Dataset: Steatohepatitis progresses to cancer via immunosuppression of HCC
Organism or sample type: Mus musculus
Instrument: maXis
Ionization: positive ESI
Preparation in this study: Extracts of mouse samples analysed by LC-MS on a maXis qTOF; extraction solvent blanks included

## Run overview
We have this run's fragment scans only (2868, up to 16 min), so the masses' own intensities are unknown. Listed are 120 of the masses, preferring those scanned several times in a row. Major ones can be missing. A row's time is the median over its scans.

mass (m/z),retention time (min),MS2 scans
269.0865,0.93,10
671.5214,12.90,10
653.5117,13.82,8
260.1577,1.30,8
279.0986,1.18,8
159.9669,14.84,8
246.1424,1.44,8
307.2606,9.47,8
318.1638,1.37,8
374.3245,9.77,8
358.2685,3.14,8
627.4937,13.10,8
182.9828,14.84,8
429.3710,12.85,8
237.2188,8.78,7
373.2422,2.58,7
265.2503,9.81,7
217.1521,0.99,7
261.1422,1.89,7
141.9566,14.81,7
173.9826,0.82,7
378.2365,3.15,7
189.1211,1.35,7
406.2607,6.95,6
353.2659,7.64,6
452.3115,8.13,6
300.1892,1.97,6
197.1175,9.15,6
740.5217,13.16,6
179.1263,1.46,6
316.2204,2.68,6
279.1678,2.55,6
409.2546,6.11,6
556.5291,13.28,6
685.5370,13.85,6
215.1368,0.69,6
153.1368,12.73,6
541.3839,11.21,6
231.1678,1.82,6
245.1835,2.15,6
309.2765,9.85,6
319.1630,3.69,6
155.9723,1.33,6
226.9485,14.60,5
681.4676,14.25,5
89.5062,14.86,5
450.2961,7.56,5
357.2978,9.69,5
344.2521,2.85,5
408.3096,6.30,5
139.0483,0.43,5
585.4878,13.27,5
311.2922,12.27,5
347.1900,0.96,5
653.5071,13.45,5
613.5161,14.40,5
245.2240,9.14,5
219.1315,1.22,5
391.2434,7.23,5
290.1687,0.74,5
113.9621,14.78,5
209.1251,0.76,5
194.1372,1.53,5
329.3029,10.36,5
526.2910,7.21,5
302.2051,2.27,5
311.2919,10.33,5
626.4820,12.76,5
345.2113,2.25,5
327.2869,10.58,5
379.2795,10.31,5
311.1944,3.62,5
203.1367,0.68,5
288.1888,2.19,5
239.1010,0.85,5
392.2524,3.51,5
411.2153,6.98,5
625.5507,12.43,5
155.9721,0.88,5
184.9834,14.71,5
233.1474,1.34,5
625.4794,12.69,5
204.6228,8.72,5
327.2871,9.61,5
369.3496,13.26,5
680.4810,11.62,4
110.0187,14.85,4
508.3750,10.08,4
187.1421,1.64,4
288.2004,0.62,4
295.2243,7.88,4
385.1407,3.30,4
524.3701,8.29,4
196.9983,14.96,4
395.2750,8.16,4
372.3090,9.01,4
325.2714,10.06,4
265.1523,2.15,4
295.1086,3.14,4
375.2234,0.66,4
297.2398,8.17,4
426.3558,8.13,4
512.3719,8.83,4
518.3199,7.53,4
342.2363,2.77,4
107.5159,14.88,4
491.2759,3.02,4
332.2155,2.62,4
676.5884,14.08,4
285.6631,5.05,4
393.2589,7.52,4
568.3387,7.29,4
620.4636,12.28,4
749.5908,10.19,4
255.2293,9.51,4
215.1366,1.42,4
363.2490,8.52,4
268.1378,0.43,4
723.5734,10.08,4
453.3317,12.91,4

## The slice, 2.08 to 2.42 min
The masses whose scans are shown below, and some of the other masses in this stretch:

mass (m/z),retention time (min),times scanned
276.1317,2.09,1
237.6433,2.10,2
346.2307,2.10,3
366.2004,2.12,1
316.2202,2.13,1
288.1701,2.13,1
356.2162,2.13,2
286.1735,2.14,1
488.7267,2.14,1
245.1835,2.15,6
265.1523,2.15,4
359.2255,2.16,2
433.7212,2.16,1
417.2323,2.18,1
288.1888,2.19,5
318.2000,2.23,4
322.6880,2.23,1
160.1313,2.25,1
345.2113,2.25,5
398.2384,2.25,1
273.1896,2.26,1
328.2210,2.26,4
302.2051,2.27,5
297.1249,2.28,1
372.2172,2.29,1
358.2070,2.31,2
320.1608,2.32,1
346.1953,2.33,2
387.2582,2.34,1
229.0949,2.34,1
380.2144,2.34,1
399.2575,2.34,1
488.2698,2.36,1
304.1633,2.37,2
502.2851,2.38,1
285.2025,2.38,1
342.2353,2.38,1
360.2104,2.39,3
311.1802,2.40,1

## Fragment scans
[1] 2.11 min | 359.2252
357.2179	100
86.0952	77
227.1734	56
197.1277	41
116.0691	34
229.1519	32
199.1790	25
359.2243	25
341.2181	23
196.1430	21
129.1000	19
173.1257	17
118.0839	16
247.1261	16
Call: Ion C16H31N4O5+, likely [M+H]+ of C16H30N4O5; structure open. Estimated probability 0.87.
Peaks: 359.2243 = C16H31N4O5+ (precursor); 341.2181 = C16H29N4O4+ (H2O lost); 247.1261 = C10H19N2O5+; 229.1519 = C11H21N2O3+; 227.1734 = C12H23N2O2+; 199.1790 = C11H23N2O+; 197.1277 = C10H17N2O2+; 196.1430 = C10H18N3O+; 173.1257 = C8H17N2O2+; 129.1000 = C6H13N2O+; 116.0691 = C5H10NO2+; 86.0952 = C5H12N+

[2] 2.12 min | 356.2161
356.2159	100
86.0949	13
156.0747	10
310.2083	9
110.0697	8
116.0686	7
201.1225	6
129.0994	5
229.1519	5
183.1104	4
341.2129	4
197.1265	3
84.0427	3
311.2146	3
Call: Best ion formula, uncertain: C17H30N3O5+. Estimated probability 0.76.
Peaks: 356.2159 = C17H30N3O5+ (precursor); 310.2083 = C16H28N3O3+ (CH2O2 lost); 229.1519 = C11H21N2O3+; 201.1225 = C9H17N2O3+; 197.1265 = C10H17N2O2+; 183.1104 = C9H15N2O2+; 156.0747 = C6H10N3O2+; 129.0994 = C6H13N2O+; 116.0686 = C5H10NO2+; 110.0697 = C5H8N3+; 86.0949 = C5H12N+; 84.0427 = C4H6NO+

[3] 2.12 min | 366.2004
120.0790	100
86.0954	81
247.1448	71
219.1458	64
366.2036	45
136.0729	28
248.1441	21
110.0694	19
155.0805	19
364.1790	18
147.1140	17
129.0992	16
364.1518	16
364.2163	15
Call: Best ion formula, uncertain: C18H28N3O5+. Estimated probability 0.59.
Ranked candidates for C18H27N3O5 [M+H]+: Leu-Ser-Phe, CC(C)CC(N)C(=O)NC(CO)C(=O)NC(Cc1ccccc1)C(=O)O, p=0.15; Ser-Leu-Phe, CC(C)CC(NC(=O)C(N)CO)C(=O)NC(Cc1ccccc1)C(=O)O, p=0.06; Phe-Val-Thr, CC(C)C(NC(=O)C(N)Cc1ccccc1)C(=O)NC(C(=O)O)C(C)O, p=0.04; Leu-Phe-Ser, CC(C)CC(N)C(=O)NC(Cc1ccccc1)C(=O)NC(CO)C(=O)O, p=0.03; not listed, p=0.72
Peaks: 219.1458 = C13H19N2O+; 155.0805 = C7H11N2O2+; 147.1140 = C11H15+; 136.0729 = C8H10NO+; 120.0790 = C8H10N+; 110.0694 = C5H8N3+; 86.0954 = C5H12N+

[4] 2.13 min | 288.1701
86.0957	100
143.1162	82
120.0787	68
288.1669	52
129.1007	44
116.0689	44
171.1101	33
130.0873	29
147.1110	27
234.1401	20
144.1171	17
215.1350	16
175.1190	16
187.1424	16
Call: Low-mass fragments fit 116.0689 C5H10NO2+, 86.0957 C5H12N+. Often a marker: 86.0957 (leucine or isoleucine immonium); isomers are possible. Ranked ion formulas (unconfirmed): C16H22N3O2+ 0.27.

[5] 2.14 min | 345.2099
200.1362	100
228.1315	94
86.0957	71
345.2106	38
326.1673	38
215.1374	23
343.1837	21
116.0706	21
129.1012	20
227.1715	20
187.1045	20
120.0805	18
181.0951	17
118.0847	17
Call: Ion C15H29N4O5+, likely [M+H]+ of C15H28N4O5; structure open. Estimated probability 0.74.
Peaks: 345.2106 = C15H29N4O5+ (precursor); 228.1315 = C10H18N3O3+; 227.1715 = C12H23N2O2+; 215.1374 = C10H19N2O3+; 200.1362 = C9H18N3O2+; 187.1045 = C8H15N2O3+; 181.0951 = C9H13N2O2+; 129.1012 = C6H13N2O+; 120.0805 = C8H10N+; 118.0847 = C5H12NO2+; 116.0706 = C5H10NO2+; 86.0957 = C5H12N+

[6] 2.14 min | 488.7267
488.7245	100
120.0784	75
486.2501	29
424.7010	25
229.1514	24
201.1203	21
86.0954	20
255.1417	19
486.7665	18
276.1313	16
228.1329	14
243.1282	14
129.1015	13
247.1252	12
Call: Low-mass fragments fit 86.0954 C5H12N+. Often a marker: 86.0954 (leucine or isoleucine immonium); isomers are possible.

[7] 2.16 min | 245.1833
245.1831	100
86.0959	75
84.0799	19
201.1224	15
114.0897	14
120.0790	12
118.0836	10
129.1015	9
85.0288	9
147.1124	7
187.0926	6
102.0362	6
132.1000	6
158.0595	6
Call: Best ion formula, uncertain: C12H25N2O3+. Estimated probability 0.80. Likely class: Carboxylic acids and derivatives. May be an in-source fragment.
Peaks: 245.1831 = C12H25N2O3+ (precursor); 201.1224 = C9H17N2O3+ (C3H8 lost); 147.1124 = C6H15N2O2+ (C6H10O lost); 132.1000 = C6H14NO2+; 129.1015 = C6H13N2O+; 120.0790 = C8H10N+; 118.0836 = C5H12NO2+; 114.0897 = C6H12NO+; 86.0959 = C5H12N+; 85.0288 = C4H5O2+; 84.0799 = C5H10N+

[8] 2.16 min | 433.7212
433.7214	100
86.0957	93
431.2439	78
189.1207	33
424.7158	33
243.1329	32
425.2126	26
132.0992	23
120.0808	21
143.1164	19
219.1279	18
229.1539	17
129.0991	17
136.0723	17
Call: Low-mass fragments fit 86.0957 C5H12N+. Often a marker: 86.0957 (leucine or isoleucine immonium); isomers are possible.

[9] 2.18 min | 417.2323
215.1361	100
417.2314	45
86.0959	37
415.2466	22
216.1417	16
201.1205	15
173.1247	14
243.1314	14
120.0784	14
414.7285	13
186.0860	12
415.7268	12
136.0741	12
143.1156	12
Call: Ion C18H33N4O7+, likely [M+H]+ of C18H32N4O7; structure open. Estimated probability 0.77.
Peaks: 417.2314 = C18H33N4O7+ (precursor); 243.1314 = C11H19N2O4+; 215.1361 = C10H19N2O3+; 201.1205 = C9H17N2O3+; 186.0860 = C7H12N3O3+; 143.1156 = C7H15N2O+; 136.0741 = C8H10NO+; 120.0784 = C8H10N+; 86.0959 = C5H12N+

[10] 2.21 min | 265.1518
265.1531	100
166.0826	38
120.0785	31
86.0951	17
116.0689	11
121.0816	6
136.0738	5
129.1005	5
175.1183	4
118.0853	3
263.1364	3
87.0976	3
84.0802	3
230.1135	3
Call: Ion C14H21N2O3+, likely [M+H]+ of C14H20N2O3; structure open. Estimated probability 0.94. Likely class: Carboxylic acids and derivatives.
Peaks: 265.1531 = C14H21N2O3+ (precursor); 230.1135 = C14H16NO2+ (H2O + NH3 lost); 136.0738 = C8H10NO+; 129.1005 = C6H13N2O+; 120.0785 = C8H10N+; 118.0853 = C5H12NO2+; 116.0689 = C5H10NO2+; 86.0951 = C5H12N+; 84.0802 = C5H10N+

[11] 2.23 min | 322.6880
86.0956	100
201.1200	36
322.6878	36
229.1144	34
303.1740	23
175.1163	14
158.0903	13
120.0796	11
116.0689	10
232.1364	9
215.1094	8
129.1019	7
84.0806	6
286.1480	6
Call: Low-mass fragments fit 120.0796 C8H10N+, 116.0689 C5H10NO2+, 86.0956 C5H12N+, 84.0806 C5H10N+. Often a marker: 86.0956 (leucine or isoleucine immonium); isomers are possible.

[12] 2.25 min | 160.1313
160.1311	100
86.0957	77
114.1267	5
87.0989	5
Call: The ion is C8H18NO2+. Estimated probability 1.00.
Peaks: 160.1311 = C8H18NO2+ (precursor); 114.1267 = C7H16N+ (CH2O2 lost); 86.0957 = C5H12N+ (C3H6O2 lost)

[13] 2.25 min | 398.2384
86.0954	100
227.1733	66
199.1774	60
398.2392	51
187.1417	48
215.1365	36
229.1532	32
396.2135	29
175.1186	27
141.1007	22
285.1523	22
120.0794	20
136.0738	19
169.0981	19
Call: Low-mass fragments fit 86.0954 C5H12N+. Often a marker: 86.0954 (leucine or isoleucine immonium); isomers are possible.

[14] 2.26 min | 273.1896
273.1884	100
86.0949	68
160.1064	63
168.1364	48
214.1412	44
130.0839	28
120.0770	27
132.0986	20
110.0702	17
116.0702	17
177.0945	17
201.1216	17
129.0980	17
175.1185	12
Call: Ion C12H25N4O3+, likely [M+H]+ of C12H24N4O3; structure open. Estimated probability 0.91. Likely class: Carboxylic acids and derivatives. A better scan would help confirm this.
Ranked candidates for C12H24N4O3 [M+H]+: CCC(C)C(NC(=O)CCCCNC(=N)N)C(=O)O (in silico), p=0.11; CC(C)CC(NC(=O)CCCCNC(=N)N)C(=O)O (in silico), p=0.07; not listed, p=0.82
Peaks: 273.1884 = C12H25N4O3+ (precursor); 214.1412 = C11H20NO3+ (CH5N3 lost); 201.1216 = C9H17N2O3+ (C3H8N2 lost); 168.1364 = C10H18NO+; 160.1064 = C6H14N3O2+; 130.0839 = C6H12NO2+; 116.0702 = C5H10NO2+; 110.0702 = C5H8N3+; 86.0949 = C5H12N+

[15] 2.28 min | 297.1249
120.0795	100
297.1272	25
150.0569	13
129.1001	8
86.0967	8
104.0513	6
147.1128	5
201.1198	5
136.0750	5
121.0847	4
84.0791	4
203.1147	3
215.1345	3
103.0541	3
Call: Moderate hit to H-Phe-Met-OH, CSCCC(NC(=O)C(N)Cc1ccccc1)C(=O)O; C14H20N2O3S as [M+H]+. The formula is firmer than the structure. Belongs to Carboxylic acids and derivatives.
Peaks: 297.1272 = C14H21N2O3S+ (precursor); 203.1147 = C12H15N2O+ (C2H6O2S lost); 150.0569 = C5H12NO2S+; 136.0750 = C8H10NO+; 120.0795 = C8H10N+; 104.0513 = C4H10NS+; 103.0541 = C8H7+; 86.0967 = C5H12N+; 84.0791 = C5H10N+

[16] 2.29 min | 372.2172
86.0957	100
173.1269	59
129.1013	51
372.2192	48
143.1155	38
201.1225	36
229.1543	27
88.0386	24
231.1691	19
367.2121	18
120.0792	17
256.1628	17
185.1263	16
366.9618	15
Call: Low-mass fragments fit 88.0386 C3H6NO2+, 86.0957 C5H12N+. Often a marker: 86.0957 (leucine or isoleucine immonium); isomers are possible.

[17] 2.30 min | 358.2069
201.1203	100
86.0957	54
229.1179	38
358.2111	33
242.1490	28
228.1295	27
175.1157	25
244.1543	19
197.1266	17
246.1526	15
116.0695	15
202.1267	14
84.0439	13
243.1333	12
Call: Low-mass fragments fit 116.0695 C5H10NO2+, 86.0957 C5H12N+, 84.0439 C4H6NO+. Often a marker: 86.0957 (leucine or isoleucine immonium); isomers are possible.

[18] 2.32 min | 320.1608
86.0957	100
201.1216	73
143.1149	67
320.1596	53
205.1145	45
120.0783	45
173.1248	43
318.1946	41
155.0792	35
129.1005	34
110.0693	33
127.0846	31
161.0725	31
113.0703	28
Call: Ion C16H22N3O4+, likely [M+H]+ of C16H21N3O4; structure open. A better scan would help confirm this. Estimated probability 0.73.
Ranked candidates for C16H21N3O4 [M+H]+: Gly-Phe-Pro, NCC(=O)NC(Cc1ccccc1)C(=O)N1CCCC1C(=O)O, p=0.07; Gly-Pro-Phe, NCC(=O)N1CCCC1C(=O)NC(Cc1ccccc1)C(=O)O, p=0.07; not listed, p=0.86
Peaks: 320.1596 = C16H22N3O4+ (precursor); 205.1145 = C8H17N2O4+; 201.1216 = C9H17N2O3+; 155.0792 = C7H11N2O2+; 143.1149 = C7H15N2O+; 129.1005 = C6H13N2O+; 127.0846 = C6H11N2O+; 120.0783 = C8H10N+; 113.0703 = C5H9N2O+; 110.0693 = C5H8N3+; 86.0957 = C5H12N+

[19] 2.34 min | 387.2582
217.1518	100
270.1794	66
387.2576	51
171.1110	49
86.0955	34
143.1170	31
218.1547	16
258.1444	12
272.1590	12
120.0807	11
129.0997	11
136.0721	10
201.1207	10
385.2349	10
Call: Ion C18H35N4O5+, likely [M+H]+ of C18H34N4O5; structure open. Estimated probability 0.98. Likely class: Polypeptides.
Peaks: 387.2576 = C18H35N4O5+ (precursor); 272.1590 = C12H22N3O4+; 270.1794 = C13H24N3O3+; 217.1518 = C10H21N2O3+; 201.1207 = C9H17N2O3+; 171.1110 = C8H15N2O2+; 143.1170 = C7H15N2O+; 129.0997 = C6H13N2O+; 120.0807 = C8H10N+; 86.0955 = C5H12N+

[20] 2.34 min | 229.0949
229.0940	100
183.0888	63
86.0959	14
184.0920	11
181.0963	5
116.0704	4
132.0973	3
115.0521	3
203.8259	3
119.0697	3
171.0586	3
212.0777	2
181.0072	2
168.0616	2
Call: [M+H]+ of C13H12N2O2; best candidate, uncertain: CC1=NC(C(=O)O)Cc2c1[nH]c1ccccc21. A better scan would help confirm this. Estimated probability 0.67.
Ranked candidates for C13H12N2O2 [M+H]+: CC1=NC(C(=O)O)Cc2c1[nH]c1ccccc21, p=0.67; not listed, p=0.33
Peaks: 229.0940 = C13H13N2O2+ (precursor); 183.0888 = C12H11N2+ (CH2O2 lost); 115.0521 = C9H7+

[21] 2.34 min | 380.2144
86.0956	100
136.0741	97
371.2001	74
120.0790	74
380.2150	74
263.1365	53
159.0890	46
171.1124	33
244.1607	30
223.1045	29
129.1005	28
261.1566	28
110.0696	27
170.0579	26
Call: Best ion formula, uncertain: C19H30N3O5+. A better scan would help confirm this. Estimated probability 0.80.
Ranked candidates for C19H29N3O5 [M+H]+: Leu-Phe-Thr, CC(C)CC(N)C(=O)NC(Cc1ccccc1)C(=O)NC(C(=O)O)C(C)O, p=0.05; Phe-Ile-Thr, CCC(C)C(NC(=O)C(N)Cc1ccccc1)C(=O)NC(C(=O)O)C(C)O, p=0.05; Phe-Leu-Thr, CC(C)CC(NC(=O)C(N)Cc1ccccc1)C(=O)NC(C(=O)O)C(C)O, p=0.04; Ile-Phe-Thr, CCC(C)C(N)C(=O)NC(Cc1ccccc1)C(=O)NC(C(=O)O)C(C)O, p=0.03; not listed, p=0.83
Peaks: 380.2150 = C19H30N3O5+ (precursor); 263.1365 = C14H19N2O3+; 261.1566 = C15H21N2O2+; 223.1045 = C11H15N2O3+; 171.1124 = C8H15N2O2+; 170.0579 = C11H8NO+; 159.0890 = C10H11N2+; 136.0741 = C8H10NO+; 129.1005 = C6H13N2O+; 120.0790 = C8H10N+; 110.0696 = C5H8N3+; 86.0956 = C5H12N+

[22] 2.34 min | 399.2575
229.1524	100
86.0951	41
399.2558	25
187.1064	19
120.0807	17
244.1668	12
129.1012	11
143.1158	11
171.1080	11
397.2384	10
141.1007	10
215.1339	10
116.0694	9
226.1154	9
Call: Best ion formula, uncertain: C19H35N4O5+. Estimated probability 0.59.
Peaks: 399.2558 = C19H35N4O5+ (precursor); 244.1668 = C16H22NO+; 229.1524 = C11H21N2O3+; 226.1154 = C10H16N3O3+; 187.1064 = C8H15N2O3+; 143.1158 = C7H15N2O+; 141.1007 = C7H13N2O+; 129.1012 = C6H13N2O+; 120.0807 = C8H10N+; 116.0694 = C5H10NO2+; 86.0951 = C5H12N+

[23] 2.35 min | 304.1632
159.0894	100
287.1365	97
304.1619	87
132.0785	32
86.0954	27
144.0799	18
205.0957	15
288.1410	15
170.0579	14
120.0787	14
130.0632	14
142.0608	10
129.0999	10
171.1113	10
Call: [M+H]+ of C16H21N3O3; a weak lead is tryptophylvaline, CC(C)C(NC(=O)C(N)Cc1c[nH]c2ccccc12)C(=O)O or something close to it. Estimated probability 0.54. Likely class: Carboxylic acids and derivatives.
Peaks: 304.1619 = C16H22N3O3+ (precursor); 287.1365 = C16H19N2O3+ (NH3 lost); 205.0957 = C11H13N2O2+ (C5H9NO lost); 171.1113 = C8H15N2O2+; 170.0579 = C11H8NO+; 159.0894 = C10H11N2+; 144.0799 = C10H10N+; 132.0785 = C9H10N+; 130.0632 = C9H8N+; 129.0999 = C6H13N2O+; 120.0787 = C8H10N+; 86.0954 = C5H12N+

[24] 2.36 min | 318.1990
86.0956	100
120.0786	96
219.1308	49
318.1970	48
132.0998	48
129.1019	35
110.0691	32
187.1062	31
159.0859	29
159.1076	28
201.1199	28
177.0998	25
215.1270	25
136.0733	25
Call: Best ion formula, uncertain: C14H28N3O5+. A better scan would help confirm this. Estimated probability 0.79.
Ranked candidates for C14H27N3O5 [M+H]+: Ser-Ile-Val, CCC(C)C(NC(=O)C(N)CO)C(=O)NC(C(=O)O)C(C)C, p=0.15; Leu-Ser-Val, CC(C)CC(N)C(=O)NC(CO)C(=O)NC(C(=O)O)C(C)C, p=0.07; Ile-Ser-Val, CCC(C)C(N)C(=O)NC(CO)C(=O)NC(C(=O)O)C(C)C, p=0.07; Ser-Leu-Val, CC(C)CC(NC(=O)C(N)CO)C(=O)NC(C(=O)O)C(C)C, p=0.05; not listed, p=0.66
Peaks: 318.1970 = C14H28N3O5+ (precursor); 219.1308 = C9H19N2O4+ (C5H9NO lost); 215.1270 = C11H19O4+; 201.1199 = C9H17N2O3+; 187.1062 = C8H15N2O3+; 136.0733 = C8H10NO+; 132.0998 = C6H14NO2+; 129.1019 = C6H13N2O+; 120.0786 = C8H10N+; 110.0691 = C5H8N3+; 86.0956 = C5H12N+

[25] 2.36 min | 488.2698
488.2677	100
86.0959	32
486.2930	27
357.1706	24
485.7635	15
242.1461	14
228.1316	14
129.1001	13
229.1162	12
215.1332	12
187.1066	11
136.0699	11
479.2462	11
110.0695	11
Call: Low-mass fragments fit 86.0959 C5H12N+. Often a marker: 86.0959 (leucine or isoleucine immonium); isomers are possible.

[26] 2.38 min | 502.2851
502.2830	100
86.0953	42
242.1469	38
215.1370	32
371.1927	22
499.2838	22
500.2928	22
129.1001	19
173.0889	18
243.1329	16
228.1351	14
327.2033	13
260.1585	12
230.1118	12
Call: Ion C22H40N5O8+, likely [M+H]+ of C22H39N5O8; structure open. A better scan would help confirm this. Estimated probability 0.80.
Peaks: 502.2830 = C22H40N5O8+ (precursor); 371.1927 = C21H27N2O4+; 327.2033 = C20H27N2O2+; 260.1585 = C11H22N3O4+; 243.1329 = C11H19N2O4+; 242.1469 = C11H20N3O3+; 230.1118 = C9H16N3O4+; 228.1351 = C15H18NO+; 215.1370 = C10H19N2O3+; 129.1001 = C6H13N2O+; 86.0953 = C5H12N+

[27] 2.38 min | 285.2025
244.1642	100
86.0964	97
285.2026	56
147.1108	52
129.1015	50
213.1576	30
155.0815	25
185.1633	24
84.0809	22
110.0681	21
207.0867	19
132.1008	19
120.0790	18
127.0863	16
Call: Low-mass fragments fit 86.0964 C5H12N+, 84.0809 C5H10N+. Often a marker: 86.0964 (leucine or isoleucine immonium), 84.0809 (lysine or pipecolate immonium); isomers are possible.

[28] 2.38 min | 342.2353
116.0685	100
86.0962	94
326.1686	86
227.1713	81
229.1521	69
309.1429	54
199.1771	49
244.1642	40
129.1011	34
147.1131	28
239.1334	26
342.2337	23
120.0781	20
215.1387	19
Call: Ion C17H32N3O4+, likely [M+H]+ of C17H31N3O4; structure open. A better scan would help confirm this. Estimated probability 0.81.
Ranked candidates for C17H31N3O4 [M+H]+: Leu-Ile-Pro, CCC(C)C(NC(=O)C(N)CC(C)C)C(=O)N1CCCC1C(=O)O, p=0.15; Ile-Ile-Pro, CCC(C)C(N)C(=O)NC(C(=O)N1CCCC1C(=O)O)C(C)CC, p=0.14; Ile-Leu-Pro, CCC(C)C(N)C(=O)NC(CC(C)C)C(=O)N1CCCC1C(=O)O, p=0.12; Leu-Leu-Pro, CC(C)CC(N)C(=O)NC(CC(C)C)C(=O)N1CCCC1C(=O)O, p=0.11; not listed, p=0.48
Peaks: 342.2337 = C17H32N3O4+ (precursor); 244.1642 = C11H22N3O3+ (C6H10O lost); 229.1521 = C11H21N2O3+; 227.1713 = C12H23N2O2+; 215.1387 = C10H19N2O3+; 199.1771 = C11H23N2O+; 129.1011 = C6H13N2O+; 120.0781 = C8H10N+; 116.0685 = C5H10NO2+; 86.0962 = C5H12N+

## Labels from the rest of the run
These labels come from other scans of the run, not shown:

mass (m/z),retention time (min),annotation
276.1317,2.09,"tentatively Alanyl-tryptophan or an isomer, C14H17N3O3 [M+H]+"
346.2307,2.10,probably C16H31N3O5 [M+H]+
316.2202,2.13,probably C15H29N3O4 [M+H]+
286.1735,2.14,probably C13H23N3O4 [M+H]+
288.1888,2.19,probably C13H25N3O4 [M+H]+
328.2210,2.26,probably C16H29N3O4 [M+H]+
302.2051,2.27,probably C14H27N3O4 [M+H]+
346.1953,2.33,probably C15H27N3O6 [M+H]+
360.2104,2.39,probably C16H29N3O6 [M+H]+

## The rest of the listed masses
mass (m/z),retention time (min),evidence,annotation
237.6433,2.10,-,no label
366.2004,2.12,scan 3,tentatively C18H28N3O5+
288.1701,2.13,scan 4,no label
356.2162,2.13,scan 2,tentatively C17H30N3O5+
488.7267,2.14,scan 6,no label
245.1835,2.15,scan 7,tentatively C12H25N2O3+
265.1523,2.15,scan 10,probably C14H20N2O3 [M+H]+
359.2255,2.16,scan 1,probably C16H30N4O5 [M+H]+
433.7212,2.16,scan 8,no label
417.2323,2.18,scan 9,probably C18H32N4O7 [M+H]+
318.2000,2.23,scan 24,tentatively C14H28N3O5+
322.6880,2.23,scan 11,no label
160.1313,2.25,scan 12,C8H18NO2+
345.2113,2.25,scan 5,probably C15H28N4O5 [M+H]+
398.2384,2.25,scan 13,no label
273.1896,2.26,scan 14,probably C12H24N4O3 [M+H]+
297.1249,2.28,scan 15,"tentatively H-Phe-Met-OH or an isomer, C14H20N2O3S [M+H]+"
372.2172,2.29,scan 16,no label
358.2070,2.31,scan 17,no label
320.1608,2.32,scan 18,probably C16H21N3O4 [M+H]+
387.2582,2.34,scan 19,probably C18H34N4O5 [M+H]+
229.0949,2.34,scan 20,"tentatively CC1=NC(C(=O)O)Cc2c1[nH]c1ccccc21, C13H12N2O2 [M+H]+"
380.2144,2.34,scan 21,tentatively C19H30N3O5+
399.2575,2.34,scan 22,tentatively C19H35N4O5+
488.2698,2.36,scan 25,no label
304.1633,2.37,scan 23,"tentatively tryptophylvaline or an isomer, C16H21N3O3 [M+H]+"
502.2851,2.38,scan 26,probably C22H39N5O8 [M+H]+
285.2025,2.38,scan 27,no label
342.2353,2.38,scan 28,probably C17H31N3O4 [M+H]+
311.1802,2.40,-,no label